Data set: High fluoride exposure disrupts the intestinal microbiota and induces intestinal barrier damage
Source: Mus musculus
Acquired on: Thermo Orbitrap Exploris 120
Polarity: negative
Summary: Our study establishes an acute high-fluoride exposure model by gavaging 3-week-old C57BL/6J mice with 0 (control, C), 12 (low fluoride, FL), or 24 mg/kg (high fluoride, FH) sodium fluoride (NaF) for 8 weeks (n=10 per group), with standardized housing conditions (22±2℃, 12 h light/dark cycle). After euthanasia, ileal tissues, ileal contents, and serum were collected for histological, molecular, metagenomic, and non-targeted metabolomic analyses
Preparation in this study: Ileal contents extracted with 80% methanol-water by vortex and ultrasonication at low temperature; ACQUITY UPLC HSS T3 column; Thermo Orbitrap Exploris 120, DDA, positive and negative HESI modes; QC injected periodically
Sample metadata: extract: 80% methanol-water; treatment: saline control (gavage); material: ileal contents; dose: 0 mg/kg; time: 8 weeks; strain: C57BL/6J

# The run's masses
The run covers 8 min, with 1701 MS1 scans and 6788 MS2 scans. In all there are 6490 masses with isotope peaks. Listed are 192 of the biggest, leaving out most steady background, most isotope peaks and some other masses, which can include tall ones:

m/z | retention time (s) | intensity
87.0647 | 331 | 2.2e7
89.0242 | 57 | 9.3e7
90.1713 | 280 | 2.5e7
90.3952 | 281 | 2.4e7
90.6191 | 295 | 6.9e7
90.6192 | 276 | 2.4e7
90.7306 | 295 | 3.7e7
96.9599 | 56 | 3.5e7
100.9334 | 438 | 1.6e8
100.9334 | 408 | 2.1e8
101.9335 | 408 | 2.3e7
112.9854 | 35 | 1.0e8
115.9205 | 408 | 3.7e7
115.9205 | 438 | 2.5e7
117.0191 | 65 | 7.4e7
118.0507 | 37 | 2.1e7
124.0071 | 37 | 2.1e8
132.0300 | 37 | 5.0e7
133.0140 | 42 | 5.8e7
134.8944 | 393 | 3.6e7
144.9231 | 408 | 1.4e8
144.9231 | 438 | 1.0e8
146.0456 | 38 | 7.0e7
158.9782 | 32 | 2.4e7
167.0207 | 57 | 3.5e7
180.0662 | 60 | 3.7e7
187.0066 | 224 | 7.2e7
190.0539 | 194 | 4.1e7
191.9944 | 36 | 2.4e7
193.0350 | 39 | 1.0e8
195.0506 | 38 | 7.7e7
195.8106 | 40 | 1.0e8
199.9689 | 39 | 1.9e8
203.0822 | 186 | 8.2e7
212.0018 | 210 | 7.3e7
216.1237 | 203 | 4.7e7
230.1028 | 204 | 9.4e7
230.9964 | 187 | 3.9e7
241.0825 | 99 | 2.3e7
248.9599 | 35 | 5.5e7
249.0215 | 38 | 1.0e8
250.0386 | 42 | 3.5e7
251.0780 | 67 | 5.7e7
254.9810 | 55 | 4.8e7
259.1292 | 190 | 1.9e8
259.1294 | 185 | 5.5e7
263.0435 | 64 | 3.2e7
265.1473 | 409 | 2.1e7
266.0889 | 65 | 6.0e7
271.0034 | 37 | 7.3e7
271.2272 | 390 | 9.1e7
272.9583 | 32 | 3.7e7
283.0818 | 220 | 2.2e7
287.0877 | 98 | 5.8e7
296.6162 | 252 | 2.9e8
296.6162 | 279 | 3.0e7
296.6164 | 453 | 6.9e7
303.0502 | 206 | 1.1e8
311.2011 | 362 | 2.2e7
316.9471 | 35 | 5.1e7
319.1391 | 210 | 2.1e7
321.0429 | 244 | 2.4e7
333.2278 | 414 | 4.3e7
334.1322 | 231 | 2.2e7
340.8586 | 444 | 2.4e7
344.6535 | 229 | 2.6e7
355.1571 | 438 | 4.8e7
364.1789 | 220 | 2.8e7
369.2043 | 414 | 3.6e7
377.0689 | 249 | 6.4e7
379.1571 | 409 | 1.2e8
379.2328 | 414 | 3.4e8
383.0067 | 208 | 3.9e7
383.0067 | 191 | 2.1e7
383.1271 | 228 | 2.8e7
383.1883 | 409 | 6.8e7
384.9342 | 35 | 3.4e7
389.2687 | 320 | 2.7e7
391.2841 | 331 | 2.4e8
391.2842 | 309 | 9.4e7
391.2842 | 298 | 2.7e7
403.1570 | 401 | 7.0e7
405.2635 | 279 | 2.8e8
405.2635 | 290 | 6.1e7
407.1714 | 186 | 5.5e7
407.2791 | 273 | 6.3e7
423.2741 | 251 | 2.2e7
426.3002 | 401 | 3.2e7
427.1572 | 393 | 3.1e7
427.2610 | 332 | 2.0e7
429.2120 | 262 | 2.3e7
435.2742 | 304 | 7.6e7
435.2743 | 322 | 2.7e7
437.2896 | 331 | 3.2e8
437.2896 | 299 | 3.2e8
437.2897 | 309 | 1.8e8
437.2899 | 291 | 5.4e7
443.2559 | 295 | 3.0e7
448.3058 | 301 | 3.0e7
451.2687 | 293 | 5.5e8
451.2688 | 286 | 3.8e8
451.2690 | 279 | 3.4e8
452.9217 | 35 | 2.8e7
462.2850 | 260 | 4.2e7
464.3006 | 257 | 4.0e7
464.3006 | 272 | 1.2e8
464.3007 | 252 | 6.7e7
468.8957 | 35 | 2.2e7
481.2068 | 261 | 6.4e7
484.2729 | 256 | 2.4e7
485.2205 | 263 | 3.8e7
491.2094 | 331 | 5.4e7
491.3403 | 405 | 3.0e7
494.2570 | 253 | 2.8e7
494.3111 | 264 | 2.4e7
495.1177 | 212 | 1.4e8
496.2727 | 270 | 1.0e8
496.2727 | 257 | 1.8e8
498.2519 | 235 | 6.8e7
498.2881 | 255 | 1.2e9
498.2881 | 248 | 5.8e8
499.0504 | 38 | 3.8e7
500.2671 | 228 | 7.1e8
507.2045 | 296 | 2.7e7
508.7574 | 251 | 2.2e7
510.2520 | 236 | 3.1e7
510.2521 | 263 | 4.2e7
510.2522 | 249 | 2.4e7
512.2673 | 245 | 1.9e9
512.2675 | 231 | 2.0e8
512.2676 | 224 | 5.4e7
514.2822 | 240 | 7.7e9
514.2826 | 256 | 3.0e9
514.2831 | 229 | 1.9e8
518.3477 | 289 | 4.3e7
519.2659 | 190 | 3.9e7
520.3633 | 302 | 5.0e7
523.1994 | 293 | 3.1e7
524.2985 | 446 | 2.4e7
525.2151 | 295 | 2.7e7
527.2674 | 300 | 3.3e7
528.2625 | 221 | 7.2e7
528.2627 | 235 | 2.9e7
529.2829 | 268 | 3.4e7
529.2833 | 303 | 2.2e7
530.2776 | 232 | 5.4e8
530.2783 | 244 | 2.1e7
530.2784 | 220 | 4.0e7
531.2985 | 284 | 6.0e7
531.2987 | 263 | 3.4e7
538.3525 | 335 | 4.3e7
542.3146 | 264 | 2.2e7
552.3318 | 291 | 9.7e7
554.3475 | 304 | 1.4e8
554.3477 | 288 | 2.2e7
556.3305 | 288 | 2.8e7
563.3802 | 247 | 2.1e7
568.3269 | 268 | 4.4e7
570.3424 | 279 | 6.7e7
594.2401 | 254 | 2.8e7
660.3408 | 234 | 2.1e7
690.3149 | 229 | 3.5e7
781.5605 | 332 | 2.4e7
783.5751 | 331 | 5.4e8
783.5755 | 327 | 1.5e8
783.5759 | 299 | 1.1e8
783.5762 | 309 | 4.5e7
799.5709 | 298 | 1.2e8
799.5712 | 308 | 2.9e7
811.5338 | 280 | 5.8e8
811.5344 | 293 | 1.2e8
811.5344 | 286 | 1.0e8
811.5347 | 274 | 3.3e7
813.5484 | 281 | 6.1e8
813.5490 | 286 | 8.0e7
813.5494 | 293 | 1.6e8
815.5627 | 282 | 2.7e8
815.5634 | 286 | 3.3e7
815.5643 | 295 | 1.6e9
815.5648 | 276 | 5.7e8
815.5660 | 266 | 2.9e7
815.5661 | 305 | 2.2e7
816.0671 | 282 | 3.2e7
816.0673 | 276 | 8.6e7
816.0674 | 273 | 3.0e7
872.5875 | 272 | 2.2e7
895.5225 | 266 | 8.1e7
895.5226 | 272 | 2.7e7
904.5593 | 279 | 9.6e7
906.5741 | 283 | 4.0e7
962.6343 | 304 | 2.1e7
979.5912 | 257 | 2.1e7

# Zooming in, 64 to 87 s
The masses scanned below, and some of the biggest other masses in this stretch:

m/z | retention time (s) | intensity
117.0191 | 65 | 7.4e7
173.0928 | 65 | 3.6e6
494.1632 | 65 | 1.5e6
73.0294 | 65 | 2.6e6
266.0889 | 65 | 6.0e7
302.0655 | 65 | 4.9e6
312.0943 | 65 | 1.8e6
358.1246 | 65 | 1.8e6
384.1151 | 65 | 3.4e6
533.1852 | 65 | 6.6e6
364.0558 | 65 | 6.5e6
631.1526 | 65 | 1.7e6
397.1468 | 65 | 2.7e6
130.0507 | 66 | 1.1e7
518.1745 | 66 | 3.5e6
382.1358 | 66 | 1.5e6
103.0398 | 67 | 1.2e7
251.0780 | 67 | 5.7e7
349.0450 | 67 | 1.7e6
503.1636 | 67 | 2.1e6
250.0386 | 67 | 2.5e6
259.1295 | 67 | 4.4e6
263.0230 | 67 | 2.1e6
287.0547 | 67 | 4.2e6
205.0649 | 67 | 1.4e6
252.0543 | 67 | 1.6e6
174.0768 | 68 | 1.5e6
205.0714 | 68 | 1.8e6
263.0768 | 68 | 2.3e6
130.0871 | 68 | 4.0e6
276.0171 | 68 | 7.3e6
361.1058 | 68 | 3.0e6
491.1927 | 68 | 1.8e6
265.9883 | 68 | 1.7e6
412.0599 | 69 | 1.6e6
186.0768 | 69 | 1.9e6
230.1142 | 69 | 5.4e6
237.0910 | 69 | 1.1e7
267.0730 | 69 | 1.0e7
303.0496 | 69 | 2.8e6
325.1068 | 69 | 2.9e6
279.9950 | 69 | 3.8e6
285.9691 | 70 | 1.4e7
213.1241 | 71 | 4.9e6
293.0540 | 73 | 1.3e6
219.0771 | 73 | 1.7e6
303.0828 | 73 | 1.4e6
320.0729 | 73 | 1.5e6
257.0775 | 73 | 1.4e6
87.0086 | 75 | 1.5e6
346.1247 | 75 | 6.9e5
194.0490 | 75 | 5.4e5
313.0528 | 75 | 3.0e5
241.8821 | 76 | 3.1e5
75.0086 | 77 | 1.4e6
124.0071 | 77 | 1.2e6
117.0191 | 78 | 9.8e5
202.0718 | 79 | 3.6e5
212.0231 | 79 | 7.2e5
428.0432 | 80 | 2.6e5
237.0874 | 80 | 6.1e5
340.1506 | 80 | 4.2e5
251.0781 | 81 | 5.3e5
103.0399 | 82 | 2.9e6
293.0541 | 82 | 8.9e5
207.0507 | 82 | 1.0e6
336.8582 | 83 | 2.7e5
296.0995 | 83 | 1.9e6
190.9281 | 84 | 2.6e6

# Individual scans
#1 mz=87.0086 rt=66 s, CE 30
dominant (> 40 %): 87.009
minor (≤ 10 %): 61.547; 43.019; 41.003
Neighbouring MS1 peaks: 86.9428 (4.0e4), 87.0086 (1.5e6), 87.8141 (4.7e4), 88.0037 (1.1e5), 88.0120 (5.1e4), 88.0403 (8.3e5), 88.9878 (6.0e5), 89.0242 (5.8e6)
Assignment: The ion is C3H3O3-.
Peak assignments:
41.003 C2HO- (CH2O2 lost)
43.019 C2H3O- (CO2 lost)
87.009 C3H3O3- (precursor)

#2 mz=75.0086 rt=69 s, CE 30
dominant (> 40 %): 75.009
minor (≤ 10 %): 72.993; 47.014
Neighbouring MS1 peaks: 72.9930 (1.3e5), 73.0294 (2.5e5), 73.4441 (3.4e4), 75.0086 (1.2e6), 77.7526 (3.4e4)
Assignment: Best ion formula, uncertain: C2H3O3-. Possibly formed in the source.

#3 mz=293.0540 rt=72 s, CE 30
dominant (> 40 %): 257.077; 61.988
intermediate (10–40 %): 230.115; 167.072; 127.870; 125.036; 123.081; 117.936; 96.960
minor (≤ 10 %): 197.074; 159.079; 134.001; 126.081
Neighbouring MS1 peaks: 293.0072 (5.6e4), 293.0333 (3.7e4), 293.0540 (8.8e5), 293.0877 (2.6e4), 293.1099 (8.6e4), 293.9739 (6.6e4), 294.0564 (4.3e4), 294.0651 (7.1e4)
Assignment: The ion is C10H14ClN2O6-. Class: Pyrimidine nucleosides.
Peak assignments:
123.081 C8H11O- (C2H3ClN2O5 lost)
125.036 C5H5N2O2- (C5H9ClO4 lost)
134.001 C4H5ClNO2- (C6H9NO4 lost)
167.072 C9H11O3- (CH3ClN2O3 lost)
257.077 C10H13N2O6- (HCl lost)

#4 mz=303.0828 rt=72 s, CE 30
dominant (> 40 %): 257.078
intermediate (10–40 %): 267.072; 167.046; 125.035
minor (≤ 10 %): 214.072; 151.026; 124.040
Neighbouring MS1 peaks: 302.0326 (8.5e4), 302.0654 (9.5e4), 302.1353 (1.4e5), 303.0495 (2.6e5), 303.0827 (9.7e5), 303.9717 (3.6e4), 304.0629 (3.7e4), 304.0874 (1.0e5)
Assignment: Elutes with scan 3, and the two masses fit one molecule, C10H14N2O6, as [M+Cl]- there and [M+HCOO]- here. Neutral formula C10H14N2O6 ([M+HCOO]-); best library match 5-Methyluridine, SMILES Cc1cn(C2OC(CO)C(O)C2O)c(=O)[nH]c1=O. A positional isomer or stereoisomer could give the same spectrum.
Peak assignments:
124.040 C6H6NO2- (C5H9NO6 lost)
125.035 C5H5N2O2- (piece *n1cc(C)c(=O)[nH]c1=O)
167.046 C7H7N2O3- (C4H8O5 lost)
214.072 C9H12NO5- (C2H3NO3 lost)
257.078 C10H13N2O6- (CH2O2 lost)

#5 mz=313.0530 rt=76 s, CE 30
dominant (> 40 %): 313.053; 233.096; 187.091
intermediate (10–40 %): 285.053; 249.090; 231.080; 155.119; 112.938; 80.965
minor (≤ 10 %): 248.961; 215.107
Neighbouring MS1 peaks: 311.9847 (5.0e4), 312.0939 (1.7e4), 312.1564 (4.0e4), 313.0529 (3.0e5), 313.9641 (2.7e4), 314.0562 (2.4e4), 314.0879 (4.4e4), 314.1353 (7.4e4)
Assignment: Likely formula C9H18N2O6S2 ([M-H]-, ion C9H17N2O6S2-). Class: Carboxylic acids and derivatives.
Peak assignments:
80.965 HO3S-
112.938 HO3S2-
155.119 C8H15N2O- (CH2O5S2 lost)
187.091 C8H15N2OS- (CH2O5S lost)
231.080 C9H15N2O3S- (H2O3S lost)
233.096 C9H17N2O3S- (SO3 lost)
313.053 C9H17N2O6S2- (precursor)

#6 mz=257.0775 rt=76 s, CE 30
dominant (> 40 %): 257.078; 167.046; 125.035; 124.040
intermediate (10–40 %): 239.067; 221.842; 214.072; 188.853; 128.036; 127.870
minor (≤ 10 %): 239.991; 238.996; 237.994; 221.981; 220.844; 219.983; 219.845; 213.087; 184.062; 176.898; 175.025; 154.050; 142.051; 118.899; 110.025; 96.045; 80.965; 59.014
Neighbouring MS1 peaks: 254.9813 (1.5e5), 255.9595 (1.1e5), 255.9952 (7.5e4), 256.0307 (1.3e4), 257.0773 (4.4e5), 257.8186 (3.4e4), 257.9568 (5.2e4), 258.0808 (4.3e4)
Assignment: Elutes with scan 4, and together they fit one molecule, C10H14N2O6, as [M+HCOO]- there and [M-H]- here. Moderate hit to 5-Methyluridine, Cc1cn(C2OC(CO)C(O)C2O)c(=O)[nH]c1=O; C10H14N2O6 as [M-H]-. The formula is firmer than the structure. Compound class: Nucleosides, nucleotides, and analogues / Pyrimidine nucleosides.
Peak assignments:
59.014 C2H3O2- (C8H10N2O4 lost)
96.045 C5H6NO- (C5H7NO5 lost)
124.040 C6H6NO2- (C4H7NO4 lost)
125.035 C5H5N2O2- (C5H8O4 lost)
142.051 C6H8NO3- (C4H5NO3 lost)
154.050 C7H8NO3- (C3H5NO3 lost)
167.046 C7H7N2O3- (C3H6O3 lost)
184.062 C8H10NO4- (C2H3NO2 lost)
214.072 C9H12NO5- (HNCO lost)
257.078 C10H13N2O6- (precursor)

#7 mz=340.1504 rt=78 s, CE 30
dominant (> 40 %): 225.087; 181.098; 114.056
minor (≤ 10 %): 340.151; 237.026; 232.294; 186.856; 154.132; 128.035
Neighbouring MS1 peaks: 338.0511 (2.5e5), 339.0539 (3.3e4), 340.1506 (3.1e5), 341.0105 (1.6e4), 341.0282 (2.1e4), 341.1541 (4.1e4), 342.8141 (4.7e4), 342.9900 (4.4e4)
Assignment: The ion is C15H22N3O6-.
Peak assignments:
114.056 C5H8NO2-
128.035 C5H6NO3-
181.098 C9H13N2O2- (C6H9NO4 lost)
225.087 C10H13N2O4- (C5H9NO2 lost)
340.151 C15H22N3O6- (precursor)

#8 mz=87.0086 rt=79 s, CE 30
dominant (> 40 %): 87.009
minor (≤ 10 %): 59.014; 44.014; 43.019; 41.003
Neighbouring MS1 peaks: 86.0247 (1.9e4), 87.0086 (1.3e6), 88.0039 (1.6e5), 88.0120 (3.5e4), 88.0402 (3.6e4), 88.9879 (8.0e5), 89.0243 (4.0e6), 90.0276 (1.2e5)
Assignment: The ion is C3H3O3-.
Peak assignments:
41.003 C2HO- (CH2O2 lost)
43.019 C2H3O- (CO2 lost)
59.014 C2H3O2- (CO lost)
87.009 C3H3O3- (precursor)

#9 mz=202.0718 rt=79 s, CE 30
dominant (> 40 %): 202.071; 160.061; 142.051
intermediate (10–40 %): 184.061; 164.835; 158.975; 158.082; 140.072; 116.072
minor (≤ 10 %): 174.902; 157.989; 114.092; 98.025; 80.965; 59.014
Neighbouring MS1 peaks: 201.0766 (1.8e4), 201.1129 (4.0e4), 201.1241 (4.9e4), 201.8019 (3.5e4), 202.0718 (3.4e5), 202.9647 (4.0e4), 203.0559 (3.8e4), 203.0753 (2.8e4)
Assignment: The ion is C8H12NO5-. Class: Carboxylic acids and derivatives.
Peak assignments:
59.014 C2H3O2- (C6H9NO3 lost)
98.025 C4H4NO2- (C4H8O3 lost)
114.092 C6H12NO- (C2O4 lost)
116.072 C5H10NO2- (C3H2O3 lost)
140.072 C7H10NO2- (CH2O3 lost)
142.051 C6H8NO3- (C2H4O2 lost)
158.082 C7H12NO3- (CO2 lost)
160.061 C6H10NO4- (C2H2O lost)
184.061 C8H10NO4- (H2O lost)
202.071 C8H12NO5- (precursor)

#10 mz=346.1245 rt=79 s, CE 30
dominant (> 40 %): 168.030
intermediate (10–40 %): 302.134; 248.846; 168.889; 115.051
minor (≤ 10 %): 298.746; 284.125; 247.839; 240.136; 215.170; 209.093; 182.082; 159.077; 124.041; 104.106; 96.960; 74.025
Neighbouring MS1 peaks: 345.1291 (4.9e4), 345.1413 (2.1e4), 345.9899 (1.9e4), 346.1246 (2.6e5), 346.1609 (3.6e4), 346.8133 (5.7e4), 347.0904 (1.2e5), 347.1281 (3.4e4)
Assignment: Likely formula C13H21N3O8 ([M-H]-, ion C13H20N3O8-).
Peak assignments:
74.025 C2H4NO2-
115.051 C4H7N2O2-
124.041 C6H6NO2-
159.077 C6H11N2O3- (C7H9NO5 lost)
168.030 C7H6NO4- (C6H14N2O4 lost)
182.082 C9H12NO3- (C4H8N2O5 lost)
209.093 C10H13N2O3- (C3H7NO5 lost)
240.136 C11H18N3O3- (C2H2O5 lost)
284.125 C12H18N3O5- (CH2O3 lost)
302.134 C12H20N3O6- (CO2 lost)
Ranked candidates for C13H21N3O8 [M-H]-:
CC(=O)NC(C(=O)NC(CC(=O)O)C(=O)NC(C)C(=O)O)C(C)O (in silico): 20%
other: 80%

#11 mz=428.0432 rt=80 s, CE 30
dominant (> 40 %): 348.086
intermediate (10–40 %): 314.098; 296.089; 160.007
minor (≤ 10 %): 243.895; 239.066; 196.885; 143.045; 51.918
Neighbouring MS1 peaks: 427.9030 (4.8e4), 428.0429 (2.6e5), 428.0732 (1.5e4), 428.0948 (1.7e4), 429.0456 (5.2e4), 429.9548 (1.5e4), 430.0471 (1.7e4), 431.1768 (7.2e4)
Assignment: Likely formula C12H19N3O10S2 ([M-H]-, ion C12H18N3O10S2-). Class: Carboxylic acids and derivatives.
Peak assignments:
143.045 C5H7N2O3-
160.007 C5H6NO3S-
239.066 C10H11N2O5- (C2H7NO5S2 lost)
314.098 C12H16N3O7- (H2O3S2 lost)
348.086 C12H18N3O7S- (SO3 lost)
Ranked candidates for C12H19N3O10S2 [M-H]-:
CC(=O)NC(CCC(=O)NC(CSS(=O)(=O)O)C(=O)NCC(=O)O)C(=O)O (in silico): 22%
other: 78%

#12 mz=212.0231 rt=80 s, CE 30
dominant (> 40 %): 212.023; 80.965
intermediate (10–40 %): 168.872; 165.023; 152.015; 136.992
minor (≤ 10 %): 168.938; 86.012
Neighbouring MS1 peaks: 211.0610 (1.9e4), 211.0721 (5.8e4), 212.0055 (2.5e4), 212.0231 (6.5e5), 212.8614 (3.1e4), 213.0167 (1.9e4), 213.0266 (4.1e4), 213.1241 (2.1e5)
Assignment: Likely formula C5H11NO6S ([M-H]-, ion C5H10NO6S-).
Peak assignments:
80.965 HO3S- (C5H9NO3 lost)
136.992 C3H5O4S- (C2H5NO2 lost)
212.023 C5H10NO6S- (precursor)

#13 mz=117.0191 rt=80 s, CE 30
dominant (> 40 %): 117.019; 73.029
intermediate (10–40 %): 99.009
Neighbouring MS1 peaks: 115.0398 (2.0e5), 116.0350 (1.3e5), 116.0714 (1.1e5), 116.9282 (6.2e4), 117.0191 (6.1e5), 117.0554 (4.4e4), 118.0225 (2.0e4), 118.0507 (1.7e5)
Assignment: The ion is C4H5O4-.
Peak assignments:
73.029 C3H5O2- (CO2 lost)
99.009 C4H3O3- (H2O lost)
117.019 C4H5O4- (precursor)

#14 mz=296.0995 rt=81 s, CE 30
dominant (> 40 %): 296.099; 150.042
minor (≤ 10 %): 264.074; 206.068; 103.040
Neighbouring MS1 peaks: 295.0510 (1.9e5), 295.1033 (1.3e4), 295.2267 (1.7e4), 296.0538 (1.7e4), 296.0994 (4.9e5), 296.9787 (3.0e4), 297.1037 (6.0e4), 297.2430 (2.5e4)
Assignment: Likely formula C11H15N5O5 ([M-H]-, ion C11H14N5O5-). Class: Purine nucleosides.
Peak assignments:
103.040 C4H7O3- (C7H7N5O2 lost)
150.042 C5H4N5O- (C6H10O4 lost)
206.068 C8H8N5O2- (C3H6O3 lost)
264.074 C10H10N5O4- (CH4O lost)
296.099 C11H14N5O5- (precursor)

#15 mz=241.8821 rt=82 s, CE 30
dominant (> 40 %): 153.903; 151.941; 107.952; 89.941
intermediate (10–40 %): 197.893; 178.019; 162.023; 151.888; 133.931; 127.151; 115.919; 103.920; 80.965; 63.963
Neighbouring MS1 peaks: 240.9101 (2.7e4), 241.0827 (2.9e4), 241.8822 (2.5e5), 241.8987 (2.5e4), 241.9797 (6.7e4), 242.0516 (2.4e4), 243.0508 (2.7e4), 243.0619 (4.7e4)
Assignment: Likely inorganic or metal-containing ion.

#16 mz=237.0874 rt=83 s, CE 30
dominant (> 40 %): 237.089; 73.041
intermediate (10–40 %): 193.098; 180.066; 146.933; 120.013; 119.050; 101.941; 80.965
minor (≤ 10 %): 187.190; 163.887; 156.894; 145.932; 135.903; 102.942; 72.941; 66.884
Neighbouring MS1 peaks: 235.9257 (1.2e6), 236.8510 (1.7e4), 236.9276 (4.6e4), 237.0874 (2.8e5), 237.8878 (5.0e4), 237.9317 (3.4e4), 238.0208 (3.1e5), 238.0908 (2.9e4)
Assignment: Mass differences fit CO2 to 193.098. Tentative formulas, best first: C11H13N2O4- 0.79. If right, neutral C11H14N2O4, [M-H]-. Under C11H13N2O4-: fragments: 193.098 C10H13N2O2-, 180.066 C9H10NO3-, 119.050 C8H7O-, 73.041 C2H5N2O-. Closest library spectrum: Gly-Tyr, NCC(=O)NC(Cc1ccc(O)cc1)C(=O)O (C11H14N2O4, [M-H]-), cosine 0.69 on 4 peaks; too weak to name it.

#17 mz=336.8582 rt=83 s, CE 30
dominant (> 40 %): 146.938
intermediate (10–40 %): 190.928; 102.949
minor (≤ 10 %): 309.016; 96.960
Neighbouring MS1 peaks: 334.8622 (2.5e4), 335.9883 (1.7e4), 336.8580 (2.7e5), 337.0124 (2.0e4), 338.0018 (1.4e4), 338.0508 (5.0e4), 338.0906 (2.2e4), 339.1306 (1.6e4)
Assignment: Likely inorganic or metal-containing ion.

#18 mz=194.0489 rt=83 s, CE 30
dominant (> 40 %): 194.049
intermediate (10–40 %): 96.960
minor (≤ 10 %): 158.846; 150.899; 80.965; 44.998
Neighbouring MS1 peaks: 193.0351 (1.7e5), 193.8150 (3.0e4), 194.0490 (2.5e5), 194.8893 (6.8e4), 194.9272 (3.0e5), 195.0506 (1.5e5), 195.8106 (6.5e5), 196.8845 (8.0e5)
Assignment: No confident formula. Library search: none.

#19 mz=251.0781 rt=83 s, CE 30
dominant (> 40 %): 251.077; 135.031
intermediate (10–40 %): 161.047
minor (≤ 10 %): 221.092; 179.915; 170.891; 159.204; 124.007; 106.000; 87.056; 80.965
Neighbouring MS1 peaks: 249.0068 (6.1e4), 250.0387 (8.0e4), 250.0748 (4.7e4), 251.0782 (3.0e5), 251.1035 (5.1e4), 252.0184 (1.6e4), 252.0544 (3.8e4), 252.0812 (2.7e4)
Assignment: Likely formula C10H12N4O4 ([M-H]-, ion C10H11N4O4-). A better scan would help confirm this.
Peak assignments:
87.056 C3H7N2O- (C7H4N2O3 lost)
135.031 C5H3N4O- (C5H8O3 lost)
161.047 C7H5N4O- (C3H6O3 lost)
251.077 C10H11N4O4- (precursor)
Ranked candidates for C10H12N4O4 [M-H]-:
Deoxyinosine, O=c1[nH]cnc2c1ncn2C1CC(O)C(CO)O1: 43%
1-[4-hydroxy-5-(hydroxymethyl)oxolan-2-yl]-7H-purin-6-one, O=c1c2[nH]cnc2ncn1C1CC(O)C(CO)O1: 5%
O=c1[nH]cnc2c1cnn2C1CC(O)C(CO)O1: 4%
O=c1[nH]cnc2c1ncn2C1OC(CO)CC1O: 4%
other: 44%

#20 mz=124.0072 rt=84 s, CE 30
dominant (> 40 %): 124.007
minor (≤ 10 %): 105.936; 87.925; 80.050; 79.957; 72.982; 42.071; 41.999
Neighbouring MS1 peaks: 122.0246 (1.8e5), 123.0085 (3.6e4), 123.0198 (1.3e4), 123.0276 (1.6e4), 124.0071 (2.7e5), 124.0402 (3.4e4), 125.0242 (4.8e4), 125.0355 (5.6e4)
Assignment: The ion is C2H6NO3S-. A better scan would help confirm this.

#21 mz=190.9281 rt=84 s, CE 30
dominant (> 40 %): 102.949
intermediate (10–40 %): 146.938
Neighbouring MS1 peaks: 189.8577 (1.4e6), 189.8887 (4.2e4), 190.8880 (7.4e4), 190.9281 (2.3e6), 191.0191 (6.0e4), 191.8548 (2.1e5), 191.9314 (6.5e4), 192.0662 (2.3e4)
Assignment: Likely inorganic or metal-containing ion.

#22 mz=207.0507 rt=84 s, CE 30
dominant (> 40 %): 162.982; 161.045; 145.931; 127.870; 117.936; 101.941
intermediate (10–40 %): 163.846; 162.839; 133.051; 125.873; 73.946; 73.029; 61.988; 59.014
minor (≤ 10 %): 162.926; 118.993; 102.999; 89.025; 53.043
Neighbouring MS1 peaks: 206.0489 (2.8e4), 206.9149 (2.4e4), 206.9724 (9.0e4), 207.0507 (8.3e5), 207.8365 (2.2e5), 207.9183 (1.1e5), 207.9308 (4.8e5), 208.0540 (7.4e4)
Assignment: The ion is C7H11O7-. Some main peaks are unassigned, so the spectrum may be mixed.

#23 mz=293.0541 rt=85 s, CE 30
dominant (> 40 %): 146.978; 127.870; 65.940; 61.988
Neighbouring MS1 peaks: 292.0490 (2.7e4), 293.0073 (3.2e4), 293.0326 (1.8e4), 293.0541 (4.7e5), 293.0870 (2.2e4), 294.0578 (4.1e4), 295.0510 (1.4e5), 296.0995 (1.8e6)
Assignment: Likely inorganic or metal-containing ion.

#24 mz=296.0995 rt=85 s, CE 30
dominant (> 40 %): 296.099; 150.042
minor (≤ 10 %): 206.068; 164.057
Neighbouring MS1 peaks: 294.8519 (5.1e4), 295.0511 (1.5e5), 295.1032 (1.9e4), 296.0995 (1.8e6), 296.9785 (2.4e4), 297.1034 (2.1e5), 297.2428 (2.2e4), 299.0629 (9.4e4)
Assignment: The ion is C11H14N5O5-. Class: Purine nucleosides.
Peak assignments:
150.042 C5H4N5O- (C6H10O4 lost)
164.057 C6H6N5O- (C5H8O4 lost)
206.068 C8H8N5O2- (C3H6O3 lost)
296.099 C11H14N5O5- (precursor)

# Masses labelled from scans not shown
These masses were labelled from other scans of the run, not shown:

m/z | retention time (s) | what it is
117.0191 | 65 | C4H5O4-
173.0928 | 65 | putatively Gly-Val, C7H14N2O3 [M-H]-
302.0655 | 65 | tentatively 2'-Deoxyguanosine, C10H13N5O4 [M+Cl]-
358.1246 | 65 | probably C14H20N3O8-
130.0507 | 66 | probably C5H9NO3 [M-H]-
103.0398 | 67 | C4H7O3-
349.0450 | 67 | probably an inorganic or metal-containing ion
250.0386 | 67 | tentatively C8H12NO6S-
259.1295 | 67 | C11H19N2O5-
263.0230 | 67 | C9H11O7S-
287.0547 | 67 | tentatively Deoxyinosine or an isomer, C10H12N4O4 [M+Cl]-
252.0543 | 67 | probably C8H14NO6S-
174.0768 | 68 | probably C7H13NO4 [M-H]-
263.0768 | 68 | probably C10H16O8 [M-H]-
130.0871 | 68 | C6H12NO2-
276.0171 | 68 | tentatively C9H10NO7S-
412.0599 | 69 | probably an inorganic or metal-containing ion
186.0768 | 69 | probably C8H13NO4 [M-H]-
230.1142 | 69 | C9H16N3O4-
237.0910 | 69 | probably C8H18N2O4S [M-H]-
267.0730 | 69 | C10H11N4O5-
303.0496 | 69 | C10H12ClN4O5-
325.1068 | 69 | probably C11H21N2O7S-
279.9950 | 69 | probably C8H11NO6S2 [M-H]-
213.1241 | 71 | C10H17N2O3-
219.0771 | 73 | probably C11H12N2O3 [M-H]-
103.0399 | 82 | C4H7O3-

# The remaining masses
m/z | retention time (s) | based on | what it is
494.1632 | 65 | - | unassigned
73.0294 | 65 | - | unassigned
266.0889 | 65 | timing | probably [M-H]- of the molecule that gives 302.0655 (tentatively 2'-Deoxyguanosine)
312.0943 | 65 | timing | probably [M+HCOO]- of the molecule that gives 302.0655 (tentatively 2'-Deoxyguanosine)
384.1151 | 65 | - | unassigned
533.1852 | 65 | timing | probably [2M-H]- of the molecule that gives 302.0655 (tentatively 2'-Deoxyguanosine)
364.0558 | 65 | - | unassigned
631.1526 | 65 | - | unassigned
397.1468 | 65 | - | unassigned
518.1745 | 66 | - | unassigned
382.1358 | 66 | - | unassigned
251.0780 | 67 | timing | probably [M-H]- of the molecule that gives 287.0547 (tentatively Deoxyinosine or an isomer)
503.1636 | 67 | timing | probably [2M-H]- of the molecule that gives 287.0547 (tentatively Deoxyinosine or an isomer)
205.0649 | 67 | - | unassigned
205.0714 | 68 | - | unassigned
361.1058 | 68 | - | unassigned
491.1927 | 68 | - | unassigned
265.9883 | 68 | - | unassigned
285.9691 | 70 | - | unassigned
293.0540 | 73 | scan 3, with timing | probably [M+Cl]- of the molecule that gives 303.0828 (putatively 5-Methyluridine)
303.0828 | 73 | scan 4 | putatively 5-Methyluridine, C10H14N2O6 [M+HCOO]-
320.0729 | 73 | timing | probably [M+NO3]- of the molecule that gives 303.0828 (putatively 5-Methyluridine)
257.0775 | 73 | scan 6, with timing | probably [M-H]- of the molecule that gives 303.0828 (putatively 5-Methyluridine)
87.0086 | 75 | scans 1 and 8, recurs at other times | C3H3O3- (perhaps background, or a peak's tail)
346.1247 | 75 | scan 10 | probably C13H21N3O8 [M-H]-
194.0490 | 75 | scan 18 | unassigned
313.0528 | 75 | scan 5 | probably C9H18N2O6S2 [M-H]-
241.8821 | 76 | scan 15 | probably an inorganic or metal-containing ion
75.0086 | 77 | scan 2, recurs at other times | tentatively C2H3O3- (perhaps background, or a peak's tail)
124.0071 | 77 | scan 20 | probably C2H6NO3S-
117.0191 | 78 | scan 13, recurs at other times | C4H5O4- (perhaps background, or a peak's tail)
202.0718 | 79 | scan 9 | C8H12NO5-
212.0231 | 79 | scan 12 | probably C5H11NO6S [M-H]-
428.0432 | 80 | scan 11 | probably C12H19N3O10S2 [M-H]-
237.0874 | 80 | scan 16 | unassigned
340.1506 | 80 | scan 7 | C15H22N3O6-
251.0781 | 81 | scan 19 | probably C10H12N4O4 [M-H]-
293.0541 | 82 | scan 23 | probably an inorganic or metal-containing ion
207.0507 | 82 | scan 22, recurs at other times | probably C7H11O7- (the spectrum may be mixed) (perhaps background, or a peak's tail)
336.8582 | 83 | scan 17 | probably an inorganic or metal-containing ion
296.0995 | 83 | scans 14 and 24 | probably C11H15N5O5 [M-H]-
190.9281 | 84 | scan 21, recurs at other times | probably an inorganic or metal-containing ion (perhaps background, or a peak's tail)

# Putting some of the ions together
- At 65 s, 4 masses probably come from one molecule, tentatively 2'-Deoxyguanosine (C10H13N5O4): 302.0655 [M+Cl]-, 266.0889 [M-H]-, 312.0943 [M+HCOO]- and 533.1852 [2M-H]-.
- At 67 s, 3 masses probably come from one molecule, tentatively Deoxyinosine or an isomer (C10H12N4O4): 287.0547 [M+Cl]-, 251.0780 [M-H]- and 503.1636 [2M-H]-.
- At 73 s, 4 masses probably come from one molecule, putatively 5-Methyluridine (C10H14N2O6): 303.0828 [M+HCOO]-, 257.0775 [M-H]-, 293.0540 [M+Cl]- and 320.0729 [M+NO3]-.